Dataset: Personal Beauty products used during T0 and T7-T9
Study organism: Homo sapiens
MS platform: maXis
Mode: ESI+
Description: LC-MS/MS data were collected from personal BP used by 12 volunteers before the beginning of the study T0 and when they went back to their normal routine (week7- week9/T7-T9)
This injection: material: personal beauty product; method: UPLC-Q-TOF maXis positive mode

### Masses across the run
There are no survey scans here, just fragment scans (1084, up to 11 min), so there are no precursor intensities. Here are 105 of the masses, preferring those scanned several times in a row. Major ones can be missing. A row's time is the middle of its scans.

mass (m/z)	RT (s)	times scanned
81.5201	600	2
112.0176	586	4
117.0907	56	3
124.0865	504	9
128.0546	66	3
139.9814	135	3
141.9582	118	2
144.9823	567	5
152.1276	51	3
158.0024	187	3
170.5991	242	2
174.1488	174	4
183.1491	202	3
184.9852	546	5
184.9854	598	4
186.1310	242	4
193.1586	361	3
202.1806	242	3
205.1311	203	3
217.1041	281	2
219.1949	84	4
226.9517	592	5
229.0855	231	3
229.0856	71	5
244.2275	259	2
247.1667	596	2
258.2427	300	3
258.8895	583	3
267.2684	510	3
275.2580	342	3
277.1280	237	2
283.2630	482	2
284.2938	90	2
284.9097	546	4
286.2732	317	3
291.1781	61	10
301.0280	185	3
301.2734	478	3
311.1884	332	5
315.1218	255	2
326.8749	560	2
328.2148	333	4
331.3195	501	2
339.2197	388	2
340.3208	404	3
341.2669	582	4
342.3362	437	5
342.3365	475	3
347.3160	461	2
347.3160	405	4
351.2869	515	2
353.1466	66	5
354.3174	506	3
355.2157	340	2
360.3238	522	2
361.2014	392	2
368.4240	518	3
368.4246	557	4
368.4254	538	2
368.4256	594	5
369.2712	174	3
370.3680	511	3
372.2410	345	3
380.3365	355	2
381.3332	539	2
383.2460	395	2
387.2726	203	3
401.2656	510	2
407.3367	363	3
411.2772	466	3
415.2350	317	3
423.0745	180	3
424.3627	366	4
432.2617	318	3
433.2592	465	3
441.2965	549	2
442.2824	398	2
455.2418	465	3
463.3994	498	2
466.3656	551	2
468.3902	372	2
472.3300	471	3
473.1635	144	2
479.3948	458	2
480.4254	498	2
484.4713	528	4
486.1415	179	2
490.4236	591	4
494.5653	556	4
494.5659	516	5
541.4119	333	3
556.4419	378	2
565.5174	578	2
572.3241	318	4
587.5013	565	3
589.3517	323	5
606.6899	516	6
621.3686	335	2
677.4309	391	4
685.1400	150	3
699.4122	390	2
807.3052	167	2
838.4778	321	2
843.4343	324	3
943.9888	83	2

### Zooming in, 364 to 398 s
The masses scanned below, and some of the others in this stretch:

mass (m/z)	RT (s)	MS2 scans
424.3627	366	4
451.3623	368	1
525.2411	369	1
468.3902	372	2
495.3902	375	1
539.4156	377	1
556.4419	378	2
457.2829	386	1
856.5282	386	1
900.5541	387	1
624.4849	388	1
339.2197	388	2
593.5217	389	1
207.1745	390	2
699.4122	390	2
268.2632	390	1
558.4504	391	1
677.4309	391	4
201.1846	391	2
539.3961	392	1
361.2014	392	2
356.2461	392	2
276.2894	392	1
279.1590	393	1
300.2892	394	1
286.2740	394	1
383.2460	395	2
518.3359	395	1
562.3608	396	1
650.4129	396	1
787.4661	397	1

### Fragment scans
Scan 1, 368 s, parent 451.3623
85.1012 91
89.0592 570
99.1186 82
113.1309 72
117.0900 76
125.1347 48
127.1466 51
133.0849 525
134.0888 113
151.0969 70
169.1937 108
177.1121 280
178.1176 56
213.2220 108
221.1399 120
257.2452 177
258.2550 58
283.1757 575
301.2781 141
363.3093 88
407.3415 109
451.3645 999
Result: The ion is C24H51O7+. Estimated probability 1.00. Class: Organooxygen compounds.
Peak assignments:
  451.3645 precursor
  363.3093 C20H43O5+ (C4H8O2 lost)
  283.1757 C12H27O7+
  257.2452 C16H33O2+
  213.2220 C14H29O+
  169.1937 C12H25+
  151.0969 C6H15O4+
  127.1466 C9H19+
  117.0900 C6H13O2+
  85.1012 C6H13+

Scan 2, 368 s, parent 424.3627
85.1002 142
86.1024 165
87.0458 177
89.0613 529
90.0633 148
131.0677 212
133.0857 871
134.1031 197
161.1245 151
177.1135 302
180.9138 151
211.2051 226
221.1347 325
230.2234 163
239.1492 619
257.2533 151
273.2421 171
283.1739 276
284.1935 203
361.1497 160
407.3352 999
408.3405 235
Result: Tentatively Laureth-5, CCCCCCCCCCCCOCCOCCOCCOCCOCCO or a related isomer (C22H46O6, [M+NH4]+). Estimated probability 0.63. Class: Organooxygen compounds.
Peak assignments:
  407.3352 C22H47O6+ (NH3 lost)
  239.1492 C10H23O6+
  211.2051 C14H27O+
  85.1002 C6H13+

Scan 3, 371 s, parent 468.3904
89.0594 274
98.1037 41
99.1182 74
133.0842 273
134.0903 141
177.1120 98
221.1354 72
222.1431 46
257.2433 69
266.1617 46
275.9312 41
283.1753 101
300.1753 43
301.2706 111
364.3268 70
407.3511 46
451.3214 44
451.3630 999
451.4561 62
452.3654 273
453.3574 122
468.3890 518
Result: Tentative composition C24H54NO7+. Another ion of the same compound would help confirm this. Estimated probability 0.88.
Peak assignments:
  468.3890 precursor
  451.3630 C24H51O7+ (NH3 lost)
  283.1753 C12H27O7+
  99.1182 C7H15+

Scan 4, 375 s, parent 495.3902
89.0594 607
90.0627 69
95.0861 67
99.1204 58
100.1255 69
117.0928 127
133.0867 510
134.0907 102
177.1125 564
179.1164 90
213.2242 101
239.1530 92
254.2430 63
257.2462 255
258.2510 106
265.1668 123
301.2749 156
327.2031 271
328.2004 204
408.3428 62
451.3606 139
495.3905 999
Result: C26H55O8+; most likely C26H54O8 as [M+H]+. No structure assigned. Estimated probability 0.94. Class: Organooxygen compounds.
Peak assignments:
  495.3905 precursor
  451.3606 C24H51O7+ (C2H4O lost)
  327.2031 C14H31O8+
  301.2749 C18H37O3+
  257.2462 C16H33O2+
  177.1125 C8H17O4+
  133.0867 C6H13O3+
  95.0861 C7H11+
  89.0594 C4H9O2+

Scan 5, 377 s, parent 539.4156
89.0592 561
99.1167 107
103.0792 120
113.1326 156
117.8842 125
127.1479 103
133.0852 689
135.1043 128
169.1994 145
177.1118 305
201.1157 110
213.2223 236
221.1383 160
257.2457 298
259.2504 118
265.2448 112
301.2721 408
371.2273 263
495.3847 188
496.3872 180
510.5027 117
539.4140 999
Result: Tentatively Octaethylene glycol monododecyl ether, CCCCCCCCCCCCOCCOCCOCCOCCOCCOCCOCCOCCO or a related isomer (C28H58O9, [M+H]+). Estimated probability 0.51. Class: Organooxygen compounds.
Peak assignments:
  539.4140 precursor
  495.3847 C26H55O8+ (C2H4O lost)
  371.2273 C16H35O9+
  301.2721 C18H37O3+
  257.2457 C16H33O2+
  221.1383 C10H21O5+
  213.2223 C14H29O+
  177.1118 C8H17O4+
  133.0852 C6H13O3+
  127.1479 C9H19+
  113.1326 C8H17+
  99.1167 C7H15+
  89.0592 C4H9O2+
Chance of each structure for C28H58O9 [M+H]+:
  Octaethylene glycol monododecyl ether, CCCCCCCCCCCCOCCOCCOCCOCCOCCOCCOCCOCCO (29%)
  something else (71%)

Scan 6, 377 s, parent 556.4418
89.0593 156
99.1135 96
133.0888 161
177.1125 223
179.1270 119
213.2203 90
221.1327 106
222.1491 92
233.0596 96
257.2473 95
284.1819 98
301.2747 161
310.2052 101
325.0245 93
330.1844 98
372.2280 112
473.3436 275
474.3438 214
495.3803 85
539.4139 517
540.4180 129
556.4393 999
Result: Elutes with scan 5, and the two masses fit one molecule, C28H58O9, as [M+H]+ there and [M+NH4]+ here. That would make the ion C28H62NO9+.

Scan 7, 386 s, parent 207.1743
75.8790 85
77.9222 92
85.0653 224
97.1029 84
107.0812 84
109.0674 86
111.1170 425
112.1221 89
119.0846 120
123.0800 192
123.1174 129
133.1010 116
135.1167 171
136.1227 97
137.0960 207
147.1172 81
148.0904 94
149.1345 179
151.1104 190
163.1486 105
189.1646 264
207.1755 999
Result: The ion is C14H23O+. Estimated probability 1.00.
Peak assignments:
  207.1755 precursor
  189.1646 C14H21+ (H2O lost)
  163.1486 C12H19+ (C2H4O lost)
  151.1104 C10H15O+ (C4H8 lost)
  147.1172 C11H15+ (C3H8O lost)
  137.0960 C9H13O+ (C5H10 lost)
  135.1167 C10H15+ (C4H8O lost)
  133.1010 C10H13+ (C4H10O lost)
  123.1174 C9H15+ (C5H8O lost)
  123.0800 C8H11O+ (C6H12 lost)
  119.0846 C9H11+ (C5H12O lost)
  111.1170 C8H15+ (C6H8O lost)
  85.0653 C5H9O+
Chance of each structure for C14H22O [M+H]+:
  alpha-Irone, CC(=O)C=CC1C(C)=CCC(C)C1(C)C (19%)
  1-(2,6,6-Trimethyl-2-cyclohexen-1-yl)-1-penten-3-one, CCC(=O)C=CC1C(C)=CCCC1(C)C (12%)
  CC(=O)C(C)=CC1C(C)=CCCC1(C)C (11%)
  something else (58%)

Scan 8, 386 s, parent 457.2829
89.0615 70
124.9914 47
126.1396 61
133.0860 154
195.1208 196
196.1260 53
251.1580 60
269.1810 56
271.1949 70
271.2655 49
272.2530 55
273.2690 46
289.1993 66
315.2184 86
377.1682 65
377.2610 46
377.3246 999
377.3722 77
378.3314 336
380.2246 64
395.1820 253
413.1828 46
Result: [M+H]+ of C21H44O8S; probably CCCCCCCCCCCCCOCCOCCOCCOCCOS(=O)(=O)O or a near isomer. Estimated probability 0.73.
Peak assignments:
  377.3246 C21H45O5+ (SO3 lost)
  289.1993 C15H29O5+
  133.0860 C6H13O3+
  124.9914 C2H5O4S+

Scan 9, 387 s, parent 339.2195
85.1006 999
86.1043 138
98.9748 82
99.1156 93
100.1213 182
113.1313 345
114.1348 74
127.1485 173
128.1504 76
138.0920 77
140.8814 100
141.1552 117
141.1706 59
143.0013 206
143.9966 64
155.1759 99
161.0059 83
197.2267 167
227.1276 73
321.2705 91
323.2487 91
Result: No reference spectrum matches. Formula: undetermined. Low-mass fragments fit 127.1485 C9H19+, 113.1313 C8H17+, 99.1156 C7H15+, 85.1006 C6H13+.

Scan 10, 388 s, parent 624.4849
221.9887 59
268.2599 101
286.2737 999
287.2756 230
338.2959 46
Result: Tentative composition C36H66NO7+. Estimated probability 0.52.
Peak assignments:
  286.2737 C17H36NO2+

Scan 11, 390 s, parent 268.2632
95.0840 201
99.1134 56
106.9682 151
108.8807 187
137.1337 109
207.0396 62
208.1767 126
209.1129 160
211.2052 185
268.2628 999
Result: Tentative composition C17H34NO+.

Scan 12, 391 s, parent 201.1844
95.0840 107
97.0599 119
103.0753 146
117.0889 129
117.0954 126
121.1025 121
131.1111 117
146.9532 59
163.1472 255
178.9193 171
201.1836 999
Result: Tentative composition C12H25O2+.

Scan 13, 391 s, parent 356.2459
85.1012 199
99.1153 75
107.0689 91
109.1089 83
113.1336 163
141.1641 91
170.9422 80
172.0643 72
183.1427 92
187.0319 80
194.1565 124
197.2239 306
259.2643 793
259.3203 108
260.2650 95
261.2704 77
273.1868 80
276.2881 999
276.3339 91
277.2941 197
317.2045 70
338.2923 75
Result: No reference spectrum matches. Formula: undetermined. Losses from the precursor: SO3 to 276.2881. Low-mass fragments fit 141.1641 C10H21+, 113.1336 C8H17+, 107.0689 C4H11O3+, 99.1153 C7H15+, 85.1012 C6H13+.

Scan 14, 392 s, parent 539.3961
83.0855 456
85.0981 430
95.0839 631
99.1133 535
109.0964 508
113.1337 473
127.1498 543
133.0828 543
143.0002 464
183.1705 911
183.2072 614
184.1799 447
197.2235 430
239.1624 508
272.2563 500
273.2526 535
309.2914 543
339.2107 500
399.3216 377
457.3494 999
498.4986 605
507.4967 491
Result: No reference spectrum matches. Formula: undetermined. Low-mass fragments fit 113.1337 C8H17+, 83.0855 C6H11+.

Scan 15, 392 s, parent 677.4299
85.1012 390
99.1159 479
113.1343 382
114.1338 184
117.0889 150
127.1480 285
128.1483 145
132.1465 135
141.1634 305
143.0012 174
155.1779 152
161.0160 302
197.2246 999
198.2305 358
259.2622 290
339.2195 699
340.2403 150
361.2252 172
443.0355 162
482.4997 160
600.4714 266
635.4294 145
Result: Possibly a dimer of the ion at 339.2195. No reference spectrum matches. Formula: undetermined. Low-mass fragments fit 155.1779 C11H23+, 141.1634 C10H21+, 127.1480 C9H19+, 99.1159 C7H15+, 85.1012 C6H13+.

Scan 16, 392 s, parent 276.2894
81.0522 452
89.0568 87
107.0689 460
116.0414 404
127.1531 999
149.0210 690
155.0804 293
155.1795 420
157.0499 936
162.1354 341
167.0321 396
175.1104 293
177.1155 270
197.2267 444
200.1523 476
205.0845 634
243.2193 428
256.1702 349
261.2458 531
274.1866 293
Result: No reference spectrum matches. Formula: undetermined.

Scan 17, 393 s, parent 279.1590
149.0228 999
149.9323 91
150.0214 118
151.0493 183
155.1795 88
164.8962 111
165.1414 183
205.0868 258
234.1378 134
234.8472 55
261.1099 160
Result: Tentatively Dibutyl phthalate, CCCCOC(=O)c1ccccc1C(=O)OCCCC or a related isomer (C16H22O4, [M+H]+). Estimated probability 0.65. Class: Benzene and substituted derivatives.
Peak assignments:
  205.0868 C12H13O3+ (C4H10O lost)
  149.0228 C8H5O3+
Chance of each structure for C16H22O4 [M+H]+:
  Dibutyl phthalate, CCCCOC(=O)c1ccccc1C(=O)OCCCC (47%)
  Butyl isobutyl phthalate, CCCCOC(=O)c1ccccc1C(=O)OCC(C)C (9%)
  Diisobutyl phthalate, CC(C)COC(=O)c1ccccc1C(=O)OCC(C)C (3%)
  something else (41%)

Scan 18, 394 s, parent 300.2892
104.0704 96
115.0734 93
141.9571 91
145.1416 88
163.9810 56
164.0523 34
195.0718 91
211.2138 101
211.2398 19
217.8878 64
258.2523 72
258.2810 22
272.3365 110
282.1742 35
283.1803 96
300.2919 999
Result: Tentative composition C18H38NO2+. A better scan would help confirm this.

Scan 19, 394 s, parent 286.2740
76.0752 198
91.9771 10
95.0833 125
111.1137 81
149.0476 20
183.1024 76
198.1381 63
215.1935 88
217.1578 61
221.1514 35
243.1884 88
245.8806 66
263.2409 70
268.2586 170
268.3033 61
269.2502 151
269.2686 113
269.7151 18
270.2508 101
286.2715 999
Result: C17H36NO2+; most likely C17H35NO2 as [M+H]+. No structure assigned.

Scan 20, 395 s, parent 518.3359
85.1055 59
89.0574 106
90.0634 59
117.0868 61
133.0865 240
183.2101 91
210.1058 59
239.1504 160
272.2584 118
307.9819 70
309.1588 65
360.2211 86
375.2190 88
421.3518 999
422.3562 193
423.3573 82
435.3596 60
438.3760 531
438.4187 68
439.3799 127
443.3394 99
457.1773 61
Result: Tentative composition C26H48NO9+. The call may need more than this one scan. Some main peaks are unassigned, so the spectrum may be mixed.

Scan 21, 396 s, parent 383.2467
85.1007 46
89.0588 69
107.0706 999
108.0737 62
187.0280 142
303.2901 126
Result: [M+H]+ of C18H38O6S; probably 2-(2-tetradecoxyethoxy)ethyl hydrogen sulfate, CCCCCCCCCCCCCCOCCOCCOS(=O)(=O)O or a near isomer. Estimated probability 0.75. Class: Organic sulfuric acids and derivatives.
Peak assignments:
  303.2901 C18H39O3+ (SO3 lost)
  187.0280 C4H11O6S+
  107.0706 C4H11O3+
  89.0588 C4H9O2+
  85.1007 C6H13+

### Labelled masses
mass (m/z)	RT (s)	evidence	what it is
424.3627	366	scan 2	tentatively Laureth-5 or an isomer, C22H46O6 [M+NH4]+, usually a lab contaminant
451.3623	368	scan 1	C24H51O7+
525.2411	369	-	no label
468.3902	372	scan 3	tentatively C24H54NO7+
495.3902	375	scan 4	probably C26H54O8 [M+H]+
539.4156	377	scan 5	tentatively Octaethylene glycol monododecyl ether or an isomer, C28H58O9 [M+H]+, usually a lab contaminant
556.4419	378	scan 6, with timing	probably [M+NH4]+ of the molecule that gives 539.4156 (tentatively Octaethylene glycol monododecyl ether or an isomer), usually a lab contaminant
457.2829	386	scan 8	likely CCCCCCCCCCCCCOCCOCCOCCOCCOS(=O)(=O)O or an isomer, C21H44O8S [M+H]+, usually a lab contaminant
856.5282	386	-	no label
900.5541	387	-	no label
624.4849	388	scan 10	tentatively C36H66NO7+
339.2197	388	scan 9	no label
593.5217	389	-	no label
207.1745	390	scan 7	C14H23O+
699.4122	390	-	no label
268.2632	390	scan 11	tentatively C17H34NO+
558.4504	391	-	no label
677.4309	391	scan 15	no label
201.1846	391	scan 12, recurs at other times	tentatively C12H25O2+ (perhaps background, or a peak's tail)
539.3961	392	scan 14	no label
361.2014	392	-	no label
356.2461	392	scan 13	no label
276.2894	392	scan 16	no label
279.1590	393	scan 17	tentatively Dibutyl phthalate or an isomer, C16H22O4 [M+H]+, usually a lab contaminant
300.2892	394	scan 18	tentatively C18H38NO2+
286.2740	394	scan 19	probably C17H35NO2 [M+H]+
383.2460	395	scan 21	likely 2-(2-tetradecoxyethoxy)ethyl hydrogen sulfate or an isomer, C18H38O6S [M+H]+, usually a lab contaminant
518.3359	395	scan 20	tentatively C26H48NO9+ (the spectrum may be mixed)
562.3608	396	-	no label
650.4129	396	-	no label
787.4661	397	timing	probably [2M+Na]+ of the molecule that gives 383.2460 (C18H38O6S), usually a lab contaminant

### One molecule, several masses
- At 377 s, 2 masses probably come from one molecule, tentatively Octaethylene glycol monododecyl ether or an isomer (C28H58O9), usually a lab contaminant: 539.4156 [M+H]+ and 556.4419 [M+NH4]+.
- At 395 s, 2 masses probably come from one molecule, likely 2-(2-tetradecoxyethoxy)ethyl hydrogen sulfate or an isomer (C18H38O6S), usually a lab contaminant: 383.2460 [M+H]+ and 787.4661 [2M+Na]+.